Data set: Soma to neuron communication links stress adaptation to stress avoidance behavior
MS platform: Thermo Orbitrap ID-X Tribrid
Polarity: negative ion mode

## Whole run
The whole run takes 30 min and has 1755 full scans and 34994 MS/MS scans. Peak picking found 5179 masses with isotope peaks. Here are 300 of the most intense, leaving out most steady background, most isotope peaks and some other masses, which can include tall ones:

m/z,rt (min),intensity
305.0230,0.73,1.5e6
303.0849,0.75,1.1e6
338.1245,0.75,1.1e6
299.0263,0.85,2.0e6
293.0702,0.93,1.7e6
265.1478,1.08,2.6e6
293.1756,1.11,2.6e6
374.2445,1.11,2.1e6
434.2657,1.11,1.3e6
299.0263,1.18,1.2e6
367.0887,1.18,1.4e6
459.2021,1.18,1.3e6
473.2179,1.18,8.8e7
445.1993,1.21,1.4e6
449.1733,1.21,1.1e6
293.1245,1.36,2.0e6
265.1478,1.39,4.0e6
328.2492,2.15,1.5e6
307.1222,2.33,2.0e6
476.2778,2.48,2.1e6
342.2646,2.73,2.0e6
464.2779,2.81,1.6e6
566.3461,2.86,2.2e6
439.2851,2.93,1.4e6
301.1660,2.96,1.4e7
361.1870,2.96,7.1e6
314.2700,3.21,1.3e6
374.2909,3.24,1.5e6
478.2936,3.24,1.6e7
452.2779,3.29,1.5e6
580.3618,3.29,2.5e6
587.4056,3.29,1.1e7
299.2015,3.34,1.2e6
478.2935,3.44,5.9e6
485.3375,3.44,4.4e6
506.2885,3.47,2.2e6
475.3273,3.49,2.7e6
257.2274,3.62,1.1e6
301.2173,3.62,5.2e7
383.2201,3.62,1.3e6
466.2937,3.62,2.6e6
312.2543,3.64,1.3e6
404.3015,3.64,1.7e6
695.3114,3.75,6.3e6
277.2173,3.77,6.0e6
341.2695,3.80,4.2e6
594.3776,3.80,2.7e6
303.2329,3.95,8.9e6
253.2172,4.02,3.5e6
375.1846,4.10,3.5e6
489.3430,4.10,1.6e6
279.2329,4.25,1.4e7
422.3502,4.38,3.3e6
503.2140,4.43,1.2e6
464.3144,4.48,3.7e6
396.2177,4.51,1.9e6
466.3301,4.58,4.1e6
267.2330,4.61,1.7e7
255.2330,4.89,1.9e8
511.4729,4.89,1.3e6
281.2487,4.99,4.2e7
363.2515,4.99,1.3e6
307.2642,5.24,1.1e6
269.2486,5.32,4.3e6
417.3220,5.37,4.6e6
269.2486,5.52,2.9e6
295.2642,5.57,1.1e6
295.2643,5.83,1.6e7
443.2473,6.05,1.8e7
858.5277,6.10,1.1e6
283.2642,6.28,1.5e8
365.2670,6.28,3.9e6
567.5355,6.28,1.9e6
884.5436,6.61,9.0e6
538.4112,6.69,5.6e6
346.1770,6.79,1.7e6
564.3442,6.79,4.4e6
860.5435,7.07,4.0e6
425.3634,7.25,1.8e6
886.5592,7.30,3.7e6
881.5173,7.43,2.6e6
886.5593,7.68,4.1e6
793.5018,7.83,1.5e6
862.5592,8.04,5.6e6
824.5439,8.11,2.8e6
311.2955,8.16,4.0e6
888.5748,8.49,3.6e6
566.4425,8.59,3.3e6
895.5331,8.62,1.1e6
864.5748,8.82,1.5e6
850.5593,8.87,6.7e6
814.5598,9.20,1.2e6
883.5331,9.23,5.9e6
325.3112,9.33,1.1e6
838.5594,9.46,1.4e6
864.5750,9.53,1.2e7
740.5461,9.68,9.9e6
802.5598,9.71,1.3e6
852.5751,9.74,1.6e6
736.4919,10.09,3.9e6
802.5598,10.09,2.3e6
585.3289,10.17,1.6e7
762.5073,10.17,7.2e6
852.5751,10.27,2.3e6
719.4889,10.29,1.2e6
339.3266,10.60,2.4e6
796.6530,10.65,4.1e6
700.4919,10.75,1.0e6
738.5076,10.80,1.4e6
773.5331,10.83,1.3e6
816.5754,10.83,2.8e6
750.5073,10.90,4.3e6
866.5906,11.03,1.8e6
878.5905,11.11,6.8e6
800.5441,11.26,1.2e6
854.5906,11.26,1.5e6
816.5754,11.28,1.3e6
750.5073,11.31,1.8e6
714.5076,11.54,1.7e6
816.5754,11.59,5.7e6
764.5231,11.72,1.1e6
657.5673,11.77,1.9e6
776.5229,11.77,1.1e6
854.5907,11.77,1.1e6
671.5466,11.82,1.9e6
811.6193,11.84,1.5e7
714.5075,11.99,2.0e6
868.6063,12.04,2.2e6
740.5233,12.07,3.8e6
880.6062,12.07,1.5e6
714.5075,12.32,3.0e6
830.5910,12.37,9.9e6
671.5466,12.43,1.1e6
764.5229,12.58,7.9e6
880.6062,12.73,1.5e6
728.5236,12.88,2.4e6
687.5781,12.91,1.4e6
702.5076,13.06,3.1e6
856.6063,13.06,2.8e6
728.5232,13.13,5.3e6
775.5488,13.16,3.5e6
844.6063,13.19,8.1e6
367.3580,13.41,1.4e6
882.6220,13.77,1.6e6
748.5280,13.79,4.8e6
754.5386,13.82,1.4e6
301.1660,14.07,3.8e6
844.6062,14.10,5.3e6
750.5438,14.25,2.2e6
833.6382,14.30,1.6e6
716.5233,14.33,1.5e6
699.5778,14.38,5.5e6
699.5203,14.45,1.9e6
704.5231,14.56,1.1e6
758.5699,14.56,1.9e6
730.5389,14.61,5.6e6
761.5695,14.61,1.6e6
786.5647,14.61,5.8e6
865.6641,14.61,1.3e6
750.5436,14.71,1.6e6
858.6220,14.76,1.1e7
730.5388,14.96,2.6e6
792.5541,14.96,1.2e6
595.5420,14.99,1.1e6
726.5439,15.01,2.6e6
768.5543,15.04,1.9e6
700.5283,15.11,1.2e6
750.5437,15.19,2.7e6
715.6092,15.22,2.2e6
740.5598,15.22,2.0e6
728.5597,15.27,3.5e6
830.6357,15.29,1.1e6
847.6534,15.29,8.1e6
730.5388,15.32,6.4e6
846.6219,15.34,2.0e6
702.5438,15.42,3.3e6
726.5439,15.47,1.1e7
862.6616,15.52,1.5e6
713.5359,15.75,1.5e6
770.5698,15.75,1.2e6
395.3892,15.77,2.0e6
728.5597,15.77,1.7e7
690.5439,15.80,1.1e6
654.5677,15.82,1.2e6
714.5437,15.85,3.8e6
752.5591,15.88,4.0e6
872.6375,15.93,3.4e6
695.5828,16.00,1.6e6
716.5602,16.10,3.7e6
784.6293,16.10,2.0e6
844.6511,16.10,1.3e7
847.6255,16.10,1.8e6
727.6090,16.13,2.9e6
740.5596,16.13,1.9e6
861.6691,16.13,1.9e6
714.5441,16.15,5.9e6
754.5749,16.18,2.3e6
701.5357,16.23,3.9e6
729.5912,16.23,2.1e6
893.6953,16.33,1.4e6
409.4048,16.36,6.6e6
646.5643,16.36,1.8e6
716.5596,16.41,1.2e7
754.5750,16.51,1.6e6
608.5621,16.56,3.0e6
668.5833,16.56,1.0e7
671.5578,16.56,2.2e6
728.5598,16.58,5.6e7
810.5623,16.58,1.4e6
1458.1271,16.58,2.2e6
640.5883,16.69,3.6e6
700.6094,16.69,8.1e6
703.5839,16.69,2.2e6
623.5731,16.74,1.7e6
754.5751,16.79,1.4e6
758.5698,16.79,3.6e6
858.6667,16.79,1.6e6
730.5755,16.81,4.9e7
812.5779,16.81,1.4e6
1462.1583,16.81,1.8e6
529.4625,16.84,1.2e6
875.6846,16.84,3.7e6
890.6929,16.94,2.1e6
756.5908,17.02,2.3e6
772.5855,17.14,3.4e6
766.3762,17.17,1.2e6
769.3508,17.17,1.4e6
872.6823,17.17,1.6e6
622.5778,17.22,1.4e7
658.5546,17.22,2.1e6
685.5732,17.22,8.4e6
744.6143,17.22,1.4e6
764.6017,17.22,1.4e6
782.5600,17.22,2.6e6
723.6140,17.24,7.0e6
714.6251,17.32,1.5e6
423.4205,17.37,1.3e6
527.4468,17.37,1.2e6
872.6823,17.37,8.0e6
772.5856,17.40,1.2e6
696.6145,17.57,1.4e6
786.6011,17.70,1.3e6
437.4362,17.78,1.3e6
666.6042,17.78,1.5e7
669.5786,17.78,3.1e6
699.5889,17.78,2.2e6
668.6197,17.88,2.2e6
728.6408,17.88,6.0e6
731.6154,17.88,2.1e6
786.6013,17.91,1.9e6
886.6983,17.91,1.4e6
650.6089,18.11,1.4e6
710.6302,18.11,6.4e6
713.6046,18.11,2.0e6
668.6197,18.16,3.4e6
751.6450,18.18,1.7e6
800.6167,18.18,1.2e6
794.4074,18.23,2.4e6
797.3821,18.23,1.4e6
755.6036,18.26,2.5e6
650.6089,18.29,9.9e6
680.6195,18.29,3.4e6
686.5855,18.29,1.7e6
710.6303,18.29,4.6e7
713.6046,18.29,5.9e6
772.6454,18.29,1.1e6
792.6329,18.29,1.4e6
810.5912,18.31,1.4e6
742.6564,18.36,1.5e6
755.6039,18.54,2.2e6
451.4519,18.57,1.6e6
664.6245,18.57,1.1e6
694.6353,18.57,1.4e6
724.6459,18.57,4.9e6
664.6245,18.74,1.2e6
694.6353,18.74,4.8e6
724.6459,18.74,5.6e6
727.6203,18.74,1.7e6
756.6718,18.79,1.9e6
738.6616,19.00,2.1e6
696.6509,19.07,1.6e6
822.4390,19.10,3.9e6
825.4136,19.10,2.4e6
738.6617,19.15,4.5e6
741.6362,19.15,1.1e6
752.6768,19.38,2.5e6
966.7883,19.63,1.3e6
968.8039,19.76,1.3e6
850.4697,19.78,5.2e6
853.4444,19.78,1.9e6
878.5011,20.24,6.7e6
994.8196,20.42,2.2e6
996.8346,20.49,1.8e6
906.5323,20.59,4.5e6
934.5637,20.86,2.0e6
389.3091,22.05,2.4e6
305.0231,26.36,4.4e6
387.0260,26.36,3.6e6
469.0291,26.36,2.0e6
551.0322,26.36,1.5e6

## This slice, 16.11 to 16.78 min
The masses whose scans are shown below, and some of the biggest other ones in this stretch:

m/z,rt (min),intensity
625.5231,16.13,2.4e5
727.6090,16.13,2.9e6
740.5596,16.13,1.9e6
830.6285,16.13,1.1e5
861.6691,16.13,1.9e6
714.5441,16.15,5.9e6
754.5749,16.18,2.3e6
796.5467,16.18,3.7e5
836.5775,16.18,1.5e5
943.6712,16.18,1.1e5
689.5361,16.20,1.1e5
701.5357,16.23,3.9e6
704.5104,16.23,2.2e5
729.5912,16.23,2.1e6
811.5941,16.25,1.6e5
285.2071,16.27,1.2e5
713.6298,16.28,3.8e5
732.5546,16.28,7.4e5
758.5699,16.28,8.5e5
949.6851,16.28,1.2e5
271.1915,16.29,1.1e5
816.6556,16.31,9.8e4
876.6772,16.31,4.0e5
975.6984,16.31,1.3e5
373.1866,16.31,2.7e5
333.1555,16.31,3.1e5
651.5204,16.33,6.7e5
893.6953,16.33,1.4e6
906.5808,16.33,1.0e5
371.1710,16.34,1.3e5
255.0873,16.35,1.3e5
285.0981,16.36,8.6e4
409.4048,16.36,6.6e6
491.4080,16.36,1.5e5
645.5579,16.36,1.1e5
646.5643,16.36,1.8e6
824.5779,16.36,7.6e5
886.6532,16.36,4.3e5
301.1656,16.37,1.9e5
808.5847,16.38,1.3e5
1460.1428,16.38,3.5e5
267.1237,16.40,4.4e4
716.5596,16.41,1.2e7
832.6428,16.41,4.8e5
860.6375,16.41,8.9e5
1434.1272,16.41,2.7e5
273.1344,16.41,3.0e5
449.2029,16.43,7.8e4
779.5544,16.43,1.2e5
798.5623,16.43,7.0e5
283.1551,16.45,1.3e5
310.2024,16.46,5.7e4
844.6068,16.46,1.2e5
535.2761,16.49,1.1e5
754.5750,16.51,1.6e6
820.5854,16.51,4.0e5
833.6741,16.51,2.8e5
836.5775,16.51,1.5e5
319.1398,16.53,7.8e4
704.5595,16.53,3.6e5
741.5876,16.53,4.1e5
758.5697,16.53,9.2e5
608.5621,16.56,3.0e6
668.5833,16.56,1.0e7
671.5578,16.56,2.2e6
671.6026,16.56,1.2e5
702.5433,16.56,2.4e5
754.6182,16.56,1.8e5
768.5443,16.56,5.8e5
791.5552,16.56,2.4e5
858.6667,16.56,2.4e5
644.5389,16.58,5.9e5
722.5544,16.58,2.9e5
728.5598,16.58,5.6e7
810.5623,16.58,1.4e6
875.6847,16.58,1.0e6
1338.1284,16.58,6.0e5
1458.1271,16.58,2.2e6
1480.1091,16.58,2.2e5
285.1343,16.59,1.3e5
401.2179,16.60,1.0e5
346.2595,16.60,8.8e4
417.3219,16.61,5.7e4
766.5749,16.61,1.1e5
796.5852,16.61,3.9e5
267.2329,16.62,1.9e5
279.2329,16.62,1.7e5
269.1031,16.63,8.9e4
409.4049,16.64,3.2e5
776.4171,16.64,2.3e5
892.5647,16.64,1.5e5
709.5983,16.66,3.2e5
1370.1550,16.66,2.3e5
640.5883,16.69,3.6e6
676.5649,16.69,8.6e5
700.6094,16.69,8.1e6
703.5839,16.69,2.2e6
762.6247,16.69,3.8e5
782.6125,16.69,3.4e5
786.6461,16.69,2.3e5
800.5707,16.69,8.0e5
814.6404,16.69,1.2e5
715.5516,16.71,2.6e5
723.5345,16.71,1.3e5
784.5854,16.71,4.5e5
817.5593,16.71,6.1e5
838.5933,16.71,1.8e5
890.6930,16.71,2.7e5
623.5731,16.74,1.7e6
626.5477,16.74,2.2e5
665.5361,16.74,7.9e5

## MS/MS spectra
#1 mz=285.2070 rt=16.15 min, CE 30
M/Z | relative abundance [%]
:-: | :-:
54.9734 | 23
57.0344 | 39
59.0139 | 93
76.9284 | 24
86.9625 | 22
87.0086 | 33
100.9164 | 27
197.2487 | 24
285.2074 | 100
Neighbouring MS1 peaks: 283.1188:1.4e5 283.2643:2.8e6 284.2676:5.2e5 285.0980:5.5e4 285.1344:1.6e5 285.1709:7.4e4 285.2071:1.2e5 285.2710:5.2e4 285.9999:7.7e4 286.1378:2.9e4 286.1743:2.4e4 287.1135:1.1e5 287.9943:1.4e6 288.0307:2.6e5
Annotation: Ion formula probably C16H29O4-. Estimated probability 0.85. The spectrum may be mixed.
Assigned peaks: 285.2074 C16H29O4- (precursor); 87.0086 C3H3O3-; 59.0139 C2H3O2-; 57.0344 C3H5O-

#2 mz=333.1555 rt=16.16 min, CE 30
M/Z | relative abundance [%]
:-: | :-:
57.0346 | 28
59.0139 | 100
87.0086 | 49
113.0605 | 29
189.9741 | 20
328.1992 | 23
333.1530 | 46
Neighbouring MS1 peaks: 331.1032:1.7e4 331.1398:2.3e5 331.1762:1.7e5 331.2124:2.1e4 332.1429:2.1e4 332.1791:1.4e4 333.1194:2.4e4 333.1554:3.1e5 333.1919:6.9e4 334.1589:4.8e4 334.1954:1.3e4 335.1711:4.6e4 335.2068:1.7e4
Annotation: The ion is C15H25O8-. Estimated probability 0.98.
Assigned peaks: 333.1530 C15H25O8- (precursor); 113.0605 C6H9O2-; 87.0086 C3H3O3-; 59.0139 C2H3O2-; 57.0346 C3H5O-

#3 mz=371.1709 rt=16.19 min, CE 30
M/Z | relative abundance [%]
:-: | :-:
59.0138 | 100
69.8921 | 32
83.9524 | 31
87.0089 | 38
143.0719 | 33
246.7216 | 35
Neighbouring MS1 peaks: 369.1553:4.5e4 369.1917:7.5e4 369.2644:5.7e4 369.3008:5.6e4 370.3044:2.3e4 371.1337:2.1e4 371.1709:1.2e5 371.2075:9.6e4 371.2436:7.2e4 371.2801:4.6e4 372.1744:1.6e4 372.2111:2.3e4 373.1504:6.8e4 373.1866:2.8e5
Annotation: The ion is C18H27O8-. Estimated probability 0.98.
Assigned peaks: 143.0719 C7H11O3-; 87.0089 C3H3O3-; 59.0138 C2H3O2-

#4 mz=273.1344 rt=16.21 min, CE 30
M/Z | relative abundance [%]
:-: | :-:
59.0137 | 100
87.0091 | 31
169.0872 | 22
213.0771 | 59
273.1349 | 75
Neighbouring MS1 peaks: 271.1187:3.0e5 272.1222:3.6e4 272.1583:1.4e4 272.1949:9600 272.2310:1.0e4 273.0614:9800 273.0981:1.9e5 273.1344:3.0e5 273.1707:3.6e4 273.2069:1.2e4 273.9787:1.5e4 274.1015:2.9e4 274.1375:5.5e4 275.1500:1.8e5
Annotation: The ion is C13H21O6-. Estimated probability 1.00.
Assigned peaks: 273.1349 C13H21O6- (precursor); 213.0771 C10H13O5- (C3H8O lost); 169.0872 C9H13O3-; 87.0091 C3H3O3-; 59.0137 C2H3O2-

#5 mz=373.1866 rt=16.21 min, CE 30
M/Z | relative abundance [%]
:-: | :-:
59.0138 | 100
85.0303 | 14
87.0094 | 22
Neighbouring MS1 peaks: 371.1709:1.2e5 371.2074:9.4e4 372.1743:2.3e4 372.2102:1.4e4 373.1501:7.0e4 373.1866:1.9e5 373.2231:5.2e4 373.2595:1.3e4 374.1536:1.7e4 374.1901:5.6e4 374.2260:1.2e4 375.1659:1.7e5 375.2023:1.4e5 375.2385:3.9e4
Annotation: The ion is C18H29O8-. Estimated probability 0.99.
Assigned peaks: 87.0094 C3H3O3-; 85.0303 C4H5O2-; 59.0138 C2H3O2-

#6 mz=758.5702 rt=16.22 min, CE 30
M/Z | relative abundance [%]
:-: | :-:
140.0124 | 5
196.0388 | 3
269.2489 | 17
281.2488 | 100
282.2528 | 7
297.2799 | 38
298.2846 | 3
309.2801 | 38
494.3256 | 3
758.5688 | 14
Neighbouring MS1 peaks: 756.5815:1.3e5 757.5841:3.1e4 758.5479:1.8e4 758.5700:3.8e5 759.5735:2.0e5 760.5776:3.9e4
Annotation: Level 3: PE 37:1 | C42H82NO8P | [M-H]-.
Assigned peaks: 758.5688 C42H81NO8P- (precursor); 309.2801 C20H37O2-; 297.2799 C19H37O2-; 281.2488 C18H33O2-; 269.2489 C17H33O2-; 140.0124 C2H7NO4P-

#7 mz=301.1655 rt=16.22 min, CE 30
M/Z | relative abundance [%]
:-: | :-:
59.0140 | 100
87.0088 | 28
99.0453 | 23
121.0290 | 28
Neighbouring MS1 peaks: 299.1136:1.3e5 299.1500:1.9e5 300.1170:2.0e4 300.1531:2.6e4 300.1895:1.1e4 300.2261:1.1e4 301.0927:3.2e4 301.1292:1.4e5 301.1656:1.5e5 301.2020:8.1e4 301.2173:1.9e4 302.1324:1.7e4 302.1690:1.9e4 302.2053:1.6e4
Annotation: The ion is C15H25O6-. Estimated probability 0.99.
Assigned peaks: 121.0290 C7H5O2-; 99.0453 C5H7O2-; 87.0088 C3H3O3-; 59.0140 C2H3O2-

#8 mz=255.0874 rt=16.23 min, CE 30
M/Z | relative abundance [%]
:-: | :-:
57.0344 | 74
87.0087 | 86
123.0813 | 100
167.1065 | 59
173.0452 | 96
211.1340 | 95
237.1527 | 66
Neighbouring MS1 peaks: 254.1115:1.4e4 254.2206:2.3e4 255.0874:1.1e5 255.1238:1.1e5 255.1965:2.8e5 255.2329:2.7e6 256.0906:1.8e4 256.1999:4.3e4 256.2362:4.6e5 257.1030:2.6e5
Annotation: The ion is C12H15O6-. Estimated probability 0.95.
Assigned peaks: 173.0452 C7H9O5- (C5H6O lost); 123.0813 C8H11O-; 87.0087 C3H3O3-; 57.0344 C3H5O-

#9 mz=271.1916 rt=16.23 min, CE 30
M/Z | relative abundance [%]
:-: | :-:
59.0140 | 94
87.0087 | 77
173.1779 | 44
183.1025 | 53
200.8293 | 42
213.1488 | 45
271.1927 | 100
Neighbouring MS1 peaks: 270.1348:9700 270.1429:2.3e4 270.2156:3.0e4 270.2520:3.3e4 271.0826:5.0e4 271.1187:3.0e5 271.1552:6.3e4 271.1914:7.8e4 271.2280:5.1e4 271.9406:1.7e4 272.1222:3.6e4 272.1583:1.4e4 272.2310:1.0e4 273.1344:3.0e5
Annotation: The ion is C15H27O4-. Estimated probability 0.98.
Assigned peaks: 271.1927 C15H27O4- (precursor); 213.1488 C12H21O3- (C3H6O lost); 183.1025 C10H15O3- (C5H12O lost); 87.0087 C3H3O3-; 59.0140 C2H3O2-

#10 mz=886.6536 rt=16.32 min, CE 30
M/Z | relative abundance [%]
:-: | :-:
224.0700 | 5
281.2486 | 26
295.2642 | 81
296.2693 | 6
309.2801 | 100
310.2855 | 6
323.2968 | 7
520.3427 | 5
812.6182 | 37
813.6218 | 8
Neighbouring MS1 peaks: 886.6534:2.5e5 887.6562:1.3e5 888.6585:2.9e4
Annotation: Lipid: PC 19:1_20:1 (C47H90NO8P, [M+CH3COO]-). Double-bond positions are not determined.
Assigned peaks: 812.6182 C46H87NO8P- (C3H6O2 lost); 309.2801 C20H37O2-; 295.2642 C19H35O2-; 281.2486 C18H33O2-; 224.0700 C7H15NO5P-

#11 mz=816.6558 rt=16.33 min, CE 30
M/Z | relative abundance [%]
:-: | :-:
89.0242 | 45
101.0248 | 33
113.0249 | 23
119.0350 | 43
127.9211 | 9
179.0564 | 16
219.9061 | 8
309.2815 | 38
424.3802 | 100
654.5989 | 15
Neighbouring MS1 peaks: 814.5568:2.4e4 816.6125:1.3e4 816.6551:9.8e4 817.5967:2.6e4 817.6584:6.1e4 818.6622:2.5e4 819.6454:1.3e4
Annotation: Lipid HexCer 40:0;O4 (C46H91NO10, [M-H]-); chains and positions are not fixed. Estimated probability 0.96.
Assigned peaks: 424.3802 C26H50NO3-; 179.0564 C6H11O6-; 119.0350 C4H7O4-; 113.0249 C5H5O3-; 101.0248 C4H5O3-; 89.0242 C3H5O3-

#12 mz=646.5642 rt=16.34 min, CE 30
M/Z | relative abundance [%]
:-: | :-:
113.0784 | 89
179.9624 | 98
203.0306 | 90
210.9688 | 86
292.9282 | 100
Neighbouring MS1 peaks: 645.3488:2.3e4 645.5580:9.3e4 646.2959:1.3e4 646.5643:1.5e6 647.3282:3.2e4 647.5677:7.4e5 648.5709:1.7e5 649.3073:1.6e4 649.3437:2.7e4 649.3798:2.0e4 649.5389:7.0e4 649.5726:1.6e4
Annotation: Reads as inorganic or metal-containing ion. Estimated probability 0.65.

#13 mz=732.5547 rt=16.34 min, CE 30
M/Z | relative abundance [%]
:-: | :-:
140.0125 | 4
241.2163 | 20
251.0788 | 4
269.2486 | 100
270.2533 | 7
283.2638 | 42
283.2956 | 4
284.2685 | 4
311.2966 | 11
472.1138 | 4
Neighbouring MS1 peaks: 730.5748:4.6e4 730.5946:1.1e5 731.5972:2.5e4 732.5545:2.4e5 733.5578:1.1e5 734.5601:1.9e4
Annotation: Fragments are those of a phosphatidylethanolamine. Mass fits PE 17:0_18:0, C40H80NO8P, as [M-H]-.
Assigned peaks: 311.2966 C20H39O2-; 283.2638 C18H35O2-; 269.2486 C17H33O2-; 140.0125 C2H7NO4P-

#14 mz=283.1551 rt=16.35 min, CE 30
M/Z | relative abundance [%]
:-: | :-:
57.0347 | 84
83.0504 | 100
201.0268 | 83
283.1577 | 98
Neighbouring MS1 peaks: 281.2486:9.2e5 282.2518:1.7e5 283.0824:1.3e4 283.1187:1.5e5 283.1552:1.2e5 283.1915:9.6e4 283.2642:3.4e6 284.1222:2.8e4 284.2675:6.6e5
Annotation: The ion is C15H23O5-. A better scan would help confirm this. Estimated probability 0.98. The spectrum may be mixed.
Assigned peaks: 283.1577 C15H23O5- (precursor); 83.0504 C5H7O-; 57.0347 C3H5O-

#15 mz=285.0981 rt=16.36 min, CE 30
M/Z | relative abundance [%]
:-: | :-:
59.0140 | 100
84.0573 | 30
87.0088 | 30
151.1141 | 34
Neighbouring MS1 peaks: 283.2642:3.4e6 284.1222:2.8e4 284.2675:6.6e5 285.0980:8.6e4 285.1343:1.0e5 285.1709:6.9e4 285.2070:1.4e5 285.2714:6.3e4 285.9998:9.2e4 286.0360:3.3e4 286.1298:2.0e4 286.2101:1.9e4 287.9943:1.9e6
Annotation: Ion formula probably C13H17O7-. Estimated probability 0.76. The spectrum may be mixed.
Assigned peaks: 87.0088 C3H3O3-; 59.0140 C2H3O2-

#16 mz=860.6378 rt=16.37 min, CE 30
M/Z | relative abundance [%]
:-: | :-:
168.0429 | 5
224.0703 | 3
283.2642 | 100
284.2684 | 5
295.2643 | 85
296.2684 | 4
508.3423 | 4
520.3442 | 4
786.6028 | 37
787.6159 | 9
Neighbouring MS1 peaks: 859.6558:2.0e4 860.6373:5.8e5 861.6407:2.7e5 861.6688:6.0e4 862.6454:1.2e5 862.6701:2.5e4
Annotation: Level 3: PC 18:0_19:1 | C45H88NO8P | [M+CH3COO]-.
Assigned peaks: 786.6028 C44H85NO8P- (C3H6O2 lost); 508.3423 C25H51NO7P-; 295.2643 C19H35O2-; 283.2642 C18H35O2-; 168.0429 C4H11NO4P-

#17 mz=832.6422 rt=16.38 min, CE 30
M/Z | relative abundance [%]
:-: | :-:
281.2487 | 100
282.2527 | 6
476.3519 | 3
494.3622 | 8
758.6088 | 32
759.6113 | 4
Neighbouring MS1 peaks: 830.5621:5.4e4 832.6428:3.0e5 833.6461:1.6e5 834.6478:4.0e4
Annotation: Ion C46H91NO9P-, likely [M+CH3COO]- of C44H88NO7P; structure open. Estimated probability 0.96.
Assigned peaks: 758.6088 C43H85NO7P- (C3H6O2 lost); 494.3622 C25H53NO6P-; 281.2487 C18H33O2-

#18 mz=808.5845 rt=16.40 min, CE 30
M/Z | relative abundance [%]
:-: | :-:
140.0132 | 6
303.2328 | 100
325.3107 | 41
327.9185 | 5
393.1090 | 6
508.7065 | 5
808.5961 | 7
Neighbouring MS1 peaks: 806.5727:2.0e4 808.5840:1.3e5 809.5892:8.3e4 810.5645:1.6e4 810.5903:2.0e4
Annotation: Fragments are those of a phosphatidylethanolamine. Mass fits PE 20:4_21:0, C46H84NO8P, as [M-H]-. Chain lengths come from the fragments; sn-positions and double-bond positions are open.
Assigned peaks: 325.3107 C21H41O2-; 303.2328 C20H31O2-

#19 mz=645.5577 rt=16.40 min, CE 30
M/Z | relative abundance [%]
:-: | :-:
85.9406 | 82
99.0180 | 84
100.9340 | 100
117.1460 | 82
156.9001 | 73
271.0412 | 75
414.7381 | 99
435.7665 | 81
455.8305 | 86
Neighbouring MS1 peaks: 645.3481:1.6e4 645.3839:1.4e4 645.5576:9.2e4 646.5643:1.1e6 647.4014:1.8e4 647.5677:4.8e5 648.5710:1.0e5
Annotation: Reads as inorganic or metal-containing ion. Estimated probability 0.65.

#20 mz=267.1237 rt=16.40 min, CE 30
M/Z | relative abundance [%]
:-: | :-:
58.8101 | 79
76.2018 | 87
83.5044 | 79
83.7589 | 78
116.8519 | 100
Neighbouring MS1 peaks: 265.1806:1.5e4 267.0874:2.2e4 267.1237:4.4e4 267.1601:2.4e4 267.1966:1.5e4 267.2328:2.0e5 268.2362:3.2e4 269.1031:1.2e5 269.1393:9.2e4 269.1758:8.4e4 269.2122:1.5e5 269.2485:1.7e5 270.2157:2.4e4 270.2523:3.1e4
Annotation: Ion formula probably C14H19O5-. Another ion of the same compound would help confirm this. The spectrum may be mixed.

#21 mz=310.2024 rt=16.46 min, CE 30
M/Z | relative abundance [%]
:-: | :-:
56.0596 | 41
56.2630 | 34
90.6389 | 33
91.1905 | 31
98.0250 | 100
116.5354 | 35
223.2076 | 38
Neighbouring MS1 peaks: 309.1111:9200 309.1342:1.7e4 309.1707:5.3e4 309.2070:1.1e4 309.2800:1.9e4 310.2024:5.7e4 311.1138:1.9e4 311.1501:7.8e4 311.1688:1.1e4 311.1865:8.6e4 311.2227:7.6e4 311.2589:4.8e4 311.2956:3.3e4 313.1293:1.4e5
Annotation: Ion formula probably C17H28NO4-. Much of the strong signal is not assigned to this ion.

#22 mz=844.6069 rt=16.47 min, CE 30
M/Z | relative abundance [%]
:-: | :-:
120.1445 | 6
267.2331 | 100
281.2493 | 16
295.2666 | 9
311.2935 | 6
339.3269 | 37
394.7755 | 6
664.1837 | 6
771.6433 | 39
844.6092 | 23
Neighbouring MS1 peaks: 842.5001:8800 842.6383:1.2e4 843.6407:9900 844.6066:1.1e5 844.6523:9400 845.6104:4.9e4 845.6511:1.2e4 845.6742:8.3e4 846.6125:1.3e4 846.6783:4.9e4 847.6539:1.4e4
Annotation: Ion formula probably C46H87NO10P-.
Assigned peaks: 844.6092 C46H87NO10P- (precursor); 339.3269 C22H43O2-; 281.2493 C18H33O2-; 267.2331 C17H31O2-

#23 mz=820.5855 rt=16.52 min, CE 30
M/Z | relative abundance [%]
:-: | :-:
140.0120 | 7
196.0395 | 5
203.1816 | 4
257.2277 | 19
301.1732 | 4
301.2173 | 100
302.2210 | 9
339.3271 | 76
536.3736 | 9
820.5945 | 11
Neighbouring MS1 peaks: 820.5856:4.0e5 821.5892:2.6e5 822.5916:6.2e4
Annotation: The fragments point to phosphatidylethanolamine: PE 20:5_22:0, C47H84NO8P, [M-H]-. Chain lengths come from the fragments; sn-positions and double-bond positions are open.
Assigned peaks: 820.5945 C47H83NO8P- (precursor); 536.3736 C27H55NO7P-; 339.3271 C22H43O2-; 301.2173 C20H29O2-; 257.2277 C19H29-; 140.0120 C2H7NO4P-

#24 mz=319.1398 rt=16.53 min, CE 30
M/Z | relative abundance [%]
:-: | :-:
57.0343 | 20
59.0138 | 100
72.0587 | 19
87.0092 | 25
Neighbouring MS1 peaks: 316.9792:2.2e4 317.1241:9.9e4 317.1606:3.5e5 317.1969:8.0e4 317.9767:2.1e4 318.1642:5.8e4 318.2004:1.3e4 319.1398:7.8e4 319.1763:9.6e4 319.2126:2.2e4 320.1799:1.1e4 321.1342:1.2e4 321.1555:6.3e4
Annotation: The ion is C14H23O8-. Another ion of the same compound would help confirm this. Estimated probability 0.92.
Assigned peaks: 87.0092 C3H3O3-; 59.0138 C2H3O2-; 57.0343 C3H5O-

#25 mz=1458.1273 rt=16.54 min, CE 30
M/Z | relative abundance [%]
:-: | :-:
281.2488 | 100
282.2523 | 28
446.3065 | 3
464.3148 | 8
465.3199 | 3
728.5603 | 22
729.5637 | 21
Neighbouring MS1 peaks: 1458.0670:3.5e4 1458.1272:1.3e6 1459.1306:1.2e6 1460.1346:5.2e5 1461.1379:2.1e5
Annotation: The ion is C82H159N2O14P2-. Another ion of the same compound would help confirm this. Estimated probability 0.98.
Assigned peaks: 464.3148 C23H47NO6P-; 281.2488 C18H33O2-

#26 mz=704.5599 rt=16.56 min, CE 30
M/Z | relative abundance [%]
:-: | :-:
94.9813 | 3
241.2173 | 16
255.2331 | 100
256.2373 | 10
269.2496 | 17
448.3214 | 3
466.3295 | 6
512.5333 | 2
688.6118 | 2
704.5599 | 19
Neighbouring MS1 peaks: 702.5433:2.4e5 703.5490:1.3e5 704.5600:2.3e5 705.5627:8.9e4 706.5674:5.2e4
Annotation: Ion C39H79NO7P-, likely [M-H]- of C39H80NO7P; structure open. Estimated probability 0.95. Class: Glycerophospholipids.
Assigned peaks: 704.5599 C39H79NO7P- (precursor); 466.3295 C23H49NO6P-; 269.2496 C17H33O2-; 255.2331 C16H31O2-; 241.2173 C15H29O2-

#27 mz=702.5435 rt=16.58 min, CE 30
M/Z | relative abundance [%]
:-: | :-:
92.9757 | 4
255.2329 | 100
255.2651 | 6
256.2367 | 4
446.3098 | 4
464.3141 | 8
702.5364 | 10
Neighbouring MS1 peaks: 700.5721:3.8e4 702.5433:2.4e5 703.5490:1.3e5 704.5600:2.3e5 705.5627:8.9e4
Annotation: Ion C39H77NO7P-, likely [M-H]- of C39H78NO7P; structure open. Estimated probability 0.97.
Assigned peaks: 702.5364 C39H77NO7P- (precursor); 464.3141 C23H47NO6P-; 255.2329 C16H31O2-

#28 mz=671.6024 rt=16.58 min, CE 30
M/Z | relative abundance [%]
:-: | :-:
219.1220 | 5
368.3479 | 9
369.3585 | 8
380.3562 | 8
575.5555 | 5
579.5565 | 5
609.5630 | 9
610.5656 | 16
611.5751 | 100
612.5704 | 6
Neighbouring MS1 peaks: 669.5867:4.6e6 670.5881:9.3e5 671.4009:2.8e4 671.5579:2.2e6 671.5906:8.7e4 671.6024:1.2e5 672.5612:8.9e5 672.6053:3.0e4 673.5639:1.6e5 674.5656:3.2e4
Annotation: The ion is C40H80NO6-. The selected precursor is its M+1 isotope peak. The spectrum may be mixed.

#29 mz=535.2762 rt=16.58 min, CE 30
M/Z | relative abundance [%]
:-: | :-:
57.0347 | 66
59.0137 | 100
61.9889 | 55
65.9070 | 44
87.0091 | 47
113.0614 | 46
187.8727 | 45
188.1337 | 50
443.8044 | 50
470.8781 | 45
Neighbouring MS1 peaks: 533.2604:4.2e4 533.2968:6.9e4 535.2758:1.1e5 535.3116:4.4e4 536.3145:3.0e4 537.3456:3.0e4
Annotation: Ion formula probably C25H43O12-. Another ion of the same compound would help confirm this. Much of the strong signal is not assigned to this ion.

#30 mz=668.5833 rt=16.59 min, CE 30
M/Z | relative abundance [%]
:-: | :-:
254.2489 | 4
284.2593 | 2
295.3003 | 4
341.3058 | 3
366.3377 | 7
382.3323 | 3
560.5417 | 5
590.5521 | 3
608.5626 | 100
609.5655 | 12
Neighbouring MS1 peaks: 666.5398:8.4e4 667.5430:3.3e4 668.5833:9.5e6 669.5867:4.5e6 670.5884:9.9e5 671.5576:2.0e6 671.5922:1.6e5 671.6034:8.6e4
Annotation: The ion is C40H78NO6-. Estimated probability 1.00.
Assigned peaks: 608.5626 C38H74NO4- (C2H4O2 lost); 560.5417 C37H70NO2-; 366.3377 C23H44NO2-

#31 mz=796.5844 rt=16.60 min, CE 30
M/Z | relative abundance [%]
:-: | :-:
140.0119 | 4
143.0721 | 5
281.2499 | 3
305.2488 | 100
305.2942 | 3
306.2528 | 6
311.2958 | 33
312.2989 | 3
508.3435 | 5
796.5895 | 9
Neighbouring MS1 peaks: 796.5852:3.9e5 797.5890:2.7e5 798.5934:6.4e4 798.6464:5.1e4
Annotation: Lipid: PE 20:0_20:3 (C45H84NO8P, [M-H]-).
Assigned peaks: 796.5895 C45H83NO8P- (precursor); 311.2958 C20H39O2-; 305.2488 C20H33O2-; 143.0721 C7H11O3-

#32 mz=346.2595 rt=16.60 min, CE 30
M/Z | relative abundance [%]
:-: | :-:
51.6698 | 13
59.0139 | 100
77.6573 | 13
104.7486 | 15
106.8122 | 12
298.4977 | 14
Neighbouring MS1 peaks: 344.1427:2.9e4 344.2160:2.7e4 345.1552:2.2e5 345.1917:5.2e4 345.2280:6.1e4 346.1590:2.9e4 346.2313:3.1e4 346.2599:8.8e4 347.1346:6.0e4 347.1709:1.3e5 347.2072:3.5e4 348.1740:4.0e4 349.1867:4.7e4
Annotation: The ion is C18H36NO5-. A better scan would help confirm this. Estimated probability 0.95.
Assigned peaks: 59.0139 C2H3O2-

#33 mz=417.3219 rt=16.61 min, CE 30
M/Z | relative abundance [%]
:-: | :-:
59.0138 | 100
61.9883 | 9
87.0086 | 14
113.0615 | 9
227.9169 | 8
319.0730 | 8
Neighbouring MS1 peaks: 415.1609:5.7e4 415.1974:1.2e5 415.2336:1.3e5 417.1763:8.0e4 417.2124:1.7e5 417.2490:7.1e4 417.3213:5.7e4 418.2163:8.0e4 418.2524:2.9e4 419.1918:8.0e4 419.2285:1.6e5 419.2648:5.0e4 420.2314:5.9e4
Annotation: The ion is C23H45O6-. Estimated probability 0.97.
Assigned peaks: 113.0615 C6H9O2-; 87.0086 C3H3O3-; 59.0138 C2H3O2-

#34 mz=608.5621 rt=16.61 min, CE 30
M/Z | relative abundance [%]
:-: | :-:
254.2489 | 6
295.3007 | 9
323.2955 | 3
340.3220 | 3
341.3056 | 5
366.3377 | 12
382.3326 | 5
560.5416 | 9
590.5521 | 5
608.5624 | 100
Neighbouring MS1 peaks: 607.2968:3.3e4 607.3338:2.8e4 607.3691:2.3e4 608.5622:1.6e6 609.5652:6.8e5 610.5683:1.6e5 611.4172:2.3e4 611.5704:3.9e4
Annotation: Comes out with scan 30, and the two masses fit one molecule, C38H75NO4, as [M+CH3COO]- there and [M-H]- here. So this ion is probably C38H74NO4-.
Assigned peaks: 608.5624 C38H74NO4- (precursor); 590.5521 C38H72NO3- (H2O lost); 560.5416 C37H70NO2- (CH4O2 lost); 382.3326 C23H44NO3-; 366.3377 C23H44NO2-; 341.3056 C21H41O3-; 340.3220 C21H42NO2-; 323.2955 C21H39O2-; 295.3007 C20H39O-; 254.2489 C16H32NO-

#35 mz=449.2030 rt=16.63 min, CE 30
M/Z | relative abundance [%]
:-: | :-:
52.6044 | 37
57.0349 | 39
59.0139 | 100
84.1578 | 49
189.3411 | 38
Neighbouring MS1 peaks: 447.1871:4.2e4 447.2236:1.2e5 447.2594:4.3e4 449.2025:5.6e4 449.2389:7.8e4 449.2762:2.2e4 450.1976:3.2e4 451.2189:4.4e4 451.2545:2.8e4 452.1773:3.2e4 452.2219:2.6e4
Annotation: Ion formula probably C20H33O11-. Another ion of the same compound would help confirm this. Estimated probability 0.87. The spectrum may be mixed.
Assigned peaks: 59.0139 C2H3O2-; 57.0349 C3H5O-

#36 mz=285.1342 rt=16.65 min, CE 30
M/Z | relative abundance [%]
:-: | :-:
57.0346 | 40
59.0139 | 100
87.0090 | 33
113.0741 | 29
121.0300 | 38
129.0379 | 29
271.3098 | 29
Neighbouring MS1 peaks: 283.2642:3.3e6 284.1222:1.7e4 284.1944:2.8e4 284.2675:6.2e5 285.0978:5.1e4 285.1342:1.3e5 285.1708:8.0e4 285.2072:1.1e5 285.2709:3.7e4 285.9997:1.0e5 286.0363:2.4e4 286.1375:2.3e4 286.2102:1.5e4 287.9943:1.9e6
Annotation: The ion is C14H21O6-. Estimated probability 0.98.
Assigned peaks: 121.0300 C7H5O2-; 87.0090 C3H3O3-; 59.0139 C2H3O2-; 57.0346 C3H5O-

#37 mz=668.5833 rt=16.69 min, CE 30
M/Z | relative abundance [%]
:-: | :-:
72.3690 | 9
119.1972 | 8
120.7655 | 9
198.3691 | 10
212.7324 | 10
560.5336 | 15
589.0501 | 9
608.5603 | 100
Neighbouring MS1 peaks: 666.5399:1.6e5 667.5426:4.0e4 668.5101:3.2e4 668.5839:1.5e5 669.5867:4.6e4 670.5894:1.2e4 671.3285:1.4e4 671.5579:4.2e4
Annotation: The ion is C40H78NO6-.

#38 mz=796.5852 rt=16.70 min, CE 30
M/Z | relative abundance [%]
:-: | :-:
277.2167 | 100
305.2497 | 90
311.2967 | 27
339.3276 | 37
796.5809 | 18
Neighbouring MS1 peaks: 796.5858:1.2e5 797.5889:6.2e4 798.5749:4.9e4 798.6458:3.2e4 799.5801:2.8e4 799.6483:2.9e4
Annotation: Ion C45H83NO8P-, likely [M-H]- of C45H84NO8P; structure open. Estimated probability 0.99. Class: Glycerophospholipids.
Assigned peaks: 796.5809 C45H83NO8P- (precursor); 339.3276 C22H43O2-; 305.2497 C20H33O2-; 277.2167 C18H29O2-

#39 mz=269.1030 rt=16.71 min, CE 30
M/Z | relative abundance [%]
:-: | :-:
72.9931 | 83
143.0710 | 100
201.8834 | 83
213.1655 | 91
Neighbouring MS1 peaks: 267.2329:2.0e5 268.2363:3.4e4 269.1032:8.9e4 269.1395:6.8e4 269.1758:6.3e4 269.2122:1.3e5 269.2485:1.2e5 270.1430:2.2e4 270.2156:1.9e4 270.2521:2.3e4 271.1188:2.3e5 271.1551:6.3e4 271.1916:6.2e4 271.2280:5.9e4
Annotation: Ion formula probably C13H17O6-. A better scan would help confirm this. Estimated probability 0.83. The spectrum may be mixed.
Assigned peaks: 143.0710 C7H11O3-; 72.9931 C2HO3-

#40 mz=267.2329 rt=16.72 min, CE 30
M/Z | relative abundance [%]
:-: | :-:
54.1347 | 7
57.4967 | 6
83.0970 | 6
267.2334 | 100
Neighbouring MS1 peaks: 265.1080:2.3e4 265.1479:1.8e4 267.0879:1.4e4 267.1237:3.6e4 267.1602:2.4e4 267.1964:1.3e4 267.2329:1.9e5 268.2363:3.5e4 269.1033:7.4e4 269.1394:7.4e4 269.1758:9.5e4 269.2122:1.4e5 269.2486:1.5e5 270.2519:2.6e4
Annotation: The ion is C17H31O2-. A better scan would help confirm this.

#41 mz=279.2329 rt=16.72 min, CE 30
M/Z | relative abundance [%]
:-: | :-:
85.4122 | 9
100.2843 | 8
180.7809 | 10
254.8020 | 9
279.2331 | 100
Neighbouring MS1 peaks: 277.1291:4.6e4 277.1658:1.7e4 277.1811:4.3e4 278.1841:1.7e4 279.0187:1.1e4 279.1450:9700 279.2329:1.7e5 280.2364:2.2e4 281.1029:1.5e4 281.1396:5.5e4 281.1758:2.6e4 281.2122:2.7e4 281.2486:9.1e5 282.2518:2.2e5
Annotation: The ion is C18H31O2-. May be an in-source fragment.

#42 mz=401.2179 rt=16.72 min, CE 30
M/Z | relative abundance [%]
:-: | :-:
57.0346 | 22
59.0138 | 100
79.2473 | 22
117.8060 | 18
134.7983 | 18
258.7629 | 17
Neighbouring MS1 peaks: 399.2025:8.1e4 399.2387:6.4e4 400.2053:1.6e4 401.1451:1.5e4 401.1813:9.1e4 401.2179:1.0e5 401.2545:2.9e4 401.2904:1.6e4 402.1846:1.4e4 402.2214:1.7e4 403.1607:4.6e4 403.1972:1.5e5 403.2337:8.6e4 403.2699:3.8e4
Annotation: The ion is C20H33O8-. Estimated probability 0.95. The spectrum may be mixed.
Assigned peaks: 59.0138 C2H3O2-; 57.0346 C3H5O-

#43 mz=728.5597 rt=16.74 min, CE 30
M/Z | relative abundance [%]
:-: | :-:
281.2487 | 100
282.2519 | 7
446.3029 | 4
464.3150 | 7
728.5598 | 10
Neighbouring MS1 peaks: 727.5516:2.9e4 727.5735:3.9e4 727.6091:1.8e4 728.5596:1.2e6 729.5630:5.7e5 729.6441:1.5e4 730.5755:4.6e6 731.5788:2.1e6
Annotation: The ion is C41H79NO7P-. Estimated probability 1.00.
Assigned peaks: 728.5598 C41H79NO7P- (precursor); 464.3150 C23H47NO6P-; 281.2487 C18H33O2-

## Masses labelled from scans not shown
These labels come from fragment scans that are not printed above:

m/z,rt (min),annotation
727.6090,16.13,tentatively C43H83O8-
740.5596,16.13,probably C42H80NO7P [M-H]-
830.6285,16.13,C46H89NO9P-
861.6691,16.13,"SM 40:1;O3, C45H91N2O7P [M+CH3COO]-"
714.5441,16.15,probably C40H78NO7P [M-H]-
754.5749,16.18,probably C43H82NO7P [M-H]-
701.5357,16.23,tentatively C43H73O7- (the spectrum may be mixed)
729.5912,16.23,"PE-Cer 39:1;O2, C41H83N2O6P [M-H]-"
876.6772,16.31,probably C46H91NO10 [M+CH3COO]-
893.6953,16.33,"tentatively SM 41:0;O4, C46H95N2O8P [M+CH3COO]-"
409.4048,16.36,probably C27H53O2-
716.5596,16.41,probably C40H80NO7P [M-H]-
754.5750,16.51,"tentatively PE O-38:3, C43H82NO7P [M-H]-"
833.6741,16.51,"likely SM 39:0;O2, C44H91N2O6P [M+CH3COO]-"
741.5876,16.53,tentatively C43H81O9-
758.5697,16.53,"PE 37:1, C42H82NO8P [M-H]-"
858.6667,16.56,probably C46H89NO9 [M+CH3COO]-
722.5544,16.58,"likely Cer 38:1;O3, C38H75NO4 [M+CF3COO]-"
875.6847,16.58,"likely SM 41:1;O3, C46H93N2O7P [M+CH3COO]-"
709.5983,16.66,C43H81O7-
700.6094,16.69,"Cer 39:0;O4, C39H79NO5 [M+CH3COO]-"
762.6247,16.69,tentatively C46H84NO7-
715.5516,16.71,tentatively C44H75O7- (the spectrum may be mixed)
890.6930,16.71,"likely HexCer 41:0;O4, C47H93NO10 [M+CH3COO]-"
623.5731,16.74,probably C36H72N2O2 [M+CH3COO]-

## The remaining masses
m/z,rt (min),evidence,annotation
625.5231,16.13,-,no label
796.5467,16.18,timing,probably [M-H+CH3COONa]- of the molecule that gives 714.5441 (C40H78NO7P)
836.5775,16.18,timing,probably [M-H+CH3COONa]- of the molecule that gives 754.5749 (C43H82NO7P)
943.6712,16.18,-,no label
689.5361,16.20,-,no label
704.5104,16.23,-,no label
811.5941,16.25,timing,probably [M-H+CH3COONa]- of the molecule that gives 729.5912 (PE-Cer 39:1;O2)
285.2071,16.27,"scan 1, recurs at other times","tentatively C16H29O4- (the spectrum may be mixed) (perhaps background, or a peak's tail)"
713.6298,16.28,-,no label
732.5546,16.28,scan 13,"PE 17:0_18:0, C40H80NO8P [M-H]-"
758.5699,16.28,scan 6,"PE 37:1, C42H82NO8P [M-H]-"
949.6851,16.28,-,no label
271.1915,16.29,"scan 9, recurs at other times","C15H27O4- (perhaps background, or a peak's tail)"
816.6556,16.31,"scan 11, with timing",probably [M-H]- of the molecule that gives 876.6772 (C46H91NO10)
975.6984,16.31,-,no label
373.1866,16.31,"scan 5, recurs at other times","C18H29O8- (perhaps background, or a peak's tail)"
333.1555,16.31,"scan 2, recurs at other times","C15H25O8- (perhaps background, or a peak's tail)"
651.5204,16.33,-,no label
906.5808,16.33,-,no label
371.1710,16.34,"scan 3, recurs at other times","C18H27O8- (perhaps background, or a peak's tail)"
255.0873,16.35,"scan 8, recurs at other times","C12H15O6- (perhaps background, or a peak's tail)"
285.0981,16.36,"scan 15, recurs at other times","tentatively C13H17O7- (the spectrum may be mixed) (perhaps background, or a peak's tail)"
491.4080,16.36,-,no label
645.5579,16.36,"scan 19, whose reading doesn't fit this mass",no label
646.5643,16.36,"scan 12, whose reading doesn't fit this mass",no label
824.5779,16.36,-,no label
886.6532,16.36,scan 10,"PC 19:1_20:1, C47H90NO8P [M+CH3COO]-"
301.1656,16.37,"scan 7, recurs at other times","C15H25O6- (perhaps background, or a peak's tail)"
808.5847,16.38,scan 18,"PE 20:4_21:0, C46H84NO8P [M-H]-"
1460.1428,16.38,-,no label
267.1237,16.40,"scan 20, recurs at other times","tentatively C14H19O5- (the spectrum may be mixed) (perhaps background, or a peak's tail)"
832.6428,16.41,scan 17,probably C44H88NO7P [M+CH3COO]-
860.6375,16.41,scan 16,"PC 18:0_19:1, C45H88NO8P [M+CH3COO]-"
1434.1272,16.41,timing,probably [2M-H]- of the molecule that gives 716.5596 (C40H80NO7P)
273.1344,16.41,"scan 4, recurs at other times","C13H21O6- (perhaps background, or a peak's tail)"
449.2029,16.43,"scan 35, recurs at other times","tentatively C20H33O11- (the spectrum may be mixed) (perhaps background, or a peak's tail)"
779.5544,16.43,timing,probably [M+NO3]- of the molecule that gives 716.5596 (C40H80NO7P)
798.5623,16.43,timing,probably [M-H+CH3COONa]- of the molecule that gives 716.5596 (C40H80NO7P)
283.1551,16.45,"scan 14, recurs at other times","probably C15H23O5- (the spectrum may be mixed) (perhaps background, or a peak's tail)"
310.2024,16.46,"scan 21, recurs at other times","tentatively C17H28NO4- (the spectrum may be mixed) (perhaps background, or a peak's tail)"
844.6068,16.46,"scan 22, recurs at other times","tentatively C46H87NO10P- (perhaps background, or a peak's tail)"
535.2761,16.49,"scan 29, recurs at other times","tentatively C25H43O12- (the spectrum may be mixed) (perhaps background, or a peak's tail)"
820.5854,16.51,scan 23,"PE 20:5_22:0, C47H84NO8P [M-H]-"
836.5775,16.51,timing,probably [M-H+CH3COONa]- of the molecule that gives 754.5750 (tentatively PE O-38:3)
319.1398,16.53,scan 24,probably C14H23O8-
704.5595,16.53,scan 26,probably C39H80NO7P [M-H]-
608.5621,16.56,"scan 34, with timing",probably [M-H]- of the molecule that gives 722.5544 (likely Cer 38:1;O3)
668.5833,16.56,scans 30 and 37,C40H78NO6-
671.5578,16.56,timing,probably [M+NO3]- of the molecule that gives 722.5544 (likely Cer 38:1;O3)
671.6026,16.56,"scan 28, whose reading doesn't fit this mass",no label
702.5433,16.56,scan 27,probably C39H78NO7P [M-H]-
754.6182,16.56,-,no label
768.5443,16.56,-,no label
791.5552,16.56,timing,probably [M+NO3]- of the molecule that gives 728.5598 (C41H80NO7P)
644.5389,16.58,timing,probably [M+Cl]- of the molecule that gives 722.5544 (likely Cer 38:1;O3)
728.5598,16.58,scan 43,"C41H79NO7P-, which with 791.5552, 810.5623, 1458.1271 and 1480.1091 fits [M-H]- of C41H80NO7P"
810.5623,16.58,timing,probably [M-H+CH3COONa]- of the molecule that gives 728.5598 (C41H80NO7P)
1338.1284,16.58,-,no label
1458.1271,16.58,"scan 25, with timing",probably [2M-H]- of the molecule that gives 728.5598 (C41H80NO7P)
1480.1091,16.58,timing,probably [2M+Na-2H]- of the molecule that gives 728.5598 (C41H80NO7P)
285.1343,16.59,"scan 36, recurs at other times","C14H21O6- (perhaps background, or a peak's tail)"
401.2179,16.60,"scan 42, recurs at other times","C20H33O8- (the spectrum may be mixed) (perhaps background, or a peak's tail)"
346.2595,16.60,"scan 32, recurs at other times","probably C18H36NO5- (perhaps background, or a peak's tail)"
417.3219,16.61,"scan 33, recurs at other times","C23H45O6- (perhaps background, or a peak's tail)"
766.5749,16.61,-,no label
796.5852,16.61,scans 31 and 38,"PE 20:0_20:3, C45H84NO8P [M-H]-"
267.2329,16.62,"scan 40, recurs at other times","probably C17H31O2- (perhaps background, or a peak's tail)"
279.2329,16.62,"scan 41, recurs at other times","probably C18H31O2- (perhaps background, or a peak's tail)"
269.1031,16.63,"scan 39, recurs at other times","tentatively C13H17O6- (the spectrum may be mixed) (perhaps background, or a peak's tail)"
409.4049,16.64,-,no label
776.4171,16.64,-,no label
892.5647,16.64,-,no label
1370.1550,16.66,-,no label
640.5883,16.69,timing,probably [M-H]- of the molecule that gives 700.6094 (Cer 39:0;O4)
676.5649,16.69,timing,probably [M+Cl]- of the molecule that gives 700.6094 (Cer 39:0;O4)
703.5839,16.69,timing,probably [M+NO3]- of the molecule that gives 700.6094 (Cer 39:0;O4)
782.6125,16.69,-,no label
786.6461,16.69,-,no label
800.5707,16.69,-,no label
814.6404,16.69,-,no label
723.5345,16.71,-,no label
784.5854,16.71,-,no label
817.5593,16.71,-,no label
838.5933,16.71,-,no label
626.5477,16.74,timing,probably [M+NO3]- of the molecule that gives 623.5731 (C36H72N2O2)
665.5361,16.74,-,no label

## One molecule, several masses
- At 16.15 min, 2 masses probably come from one molecule, C40H78NO7P: 714.5441 [M-H]- and 796.5467 [M-H+CH3COONa]-.
- At 16.18 min, 2 masses probably come from one molecule, C43H82NO7P: 754.5749 [M-H]- and 836.5775 [M-H+CH3COONa]-.
- At 16.23 min, 2 masses probably come from one molecule, PE-Cer 39:1;O2 (C41H83N2O6P): 729.5912 [M-H]- and 811.5941 [M-H+CH3COONa]-.
- At 16.31 min, 2 masses probably come from one molecule, C46H91NO10: 876.6772 [M+CH3COO]- and 816.6556 [M-H]-.
- At 16.41 min, 4 masses probably come from one molecule, C40H80NO7P: 716.5596 [M-H]-, 779.5544 [M+NO3]-, 798.5623 [M-H+CH3COONa]- and 1434.1272 [2M-H]-.
- At 16.51 min, 2 masses probably come from one molecule, tentatively PE O-38:3 (C43H82NO7P): 754.5750 [M-H]- and 836.5775 [M-H+CH3COONa]-.
- At 16.58 min, 4 masses probably come from one molecule, likely Cer 38:1;O3 (C38H75NO4): 722.5544 [M+CF3COO]-, 608.5621 [M-H]-, 644.5389 [M+Cl]- and 671.5578 [M+NO3]-.
- At 16.58 min, 5 masses probably come from one molecule, C41H80NO7P: 728.5598 [M-H]-, 791.5552 [M+NO3]-, 810.5623 [M-H+CH3COONa]-, 1458.1271 [2M-H]- and 1480.1091 [2M+Na-2H]-.
- At 16.69 min, 4 masses probably come from one molecule, Cer 39:0;O4 (C39H79NO5): 700.6094 [M+CH3COO]-, 640.5883 [M-H]-, 676.5649 [M+Cl]- and 703.5839 [M+NO3]-.
- At 16.74 min, 2 masses probably come from one molecule, C36H72N2O2: 623.5731 [M+CH3COO]- and 626.5477 [M+NO3]-.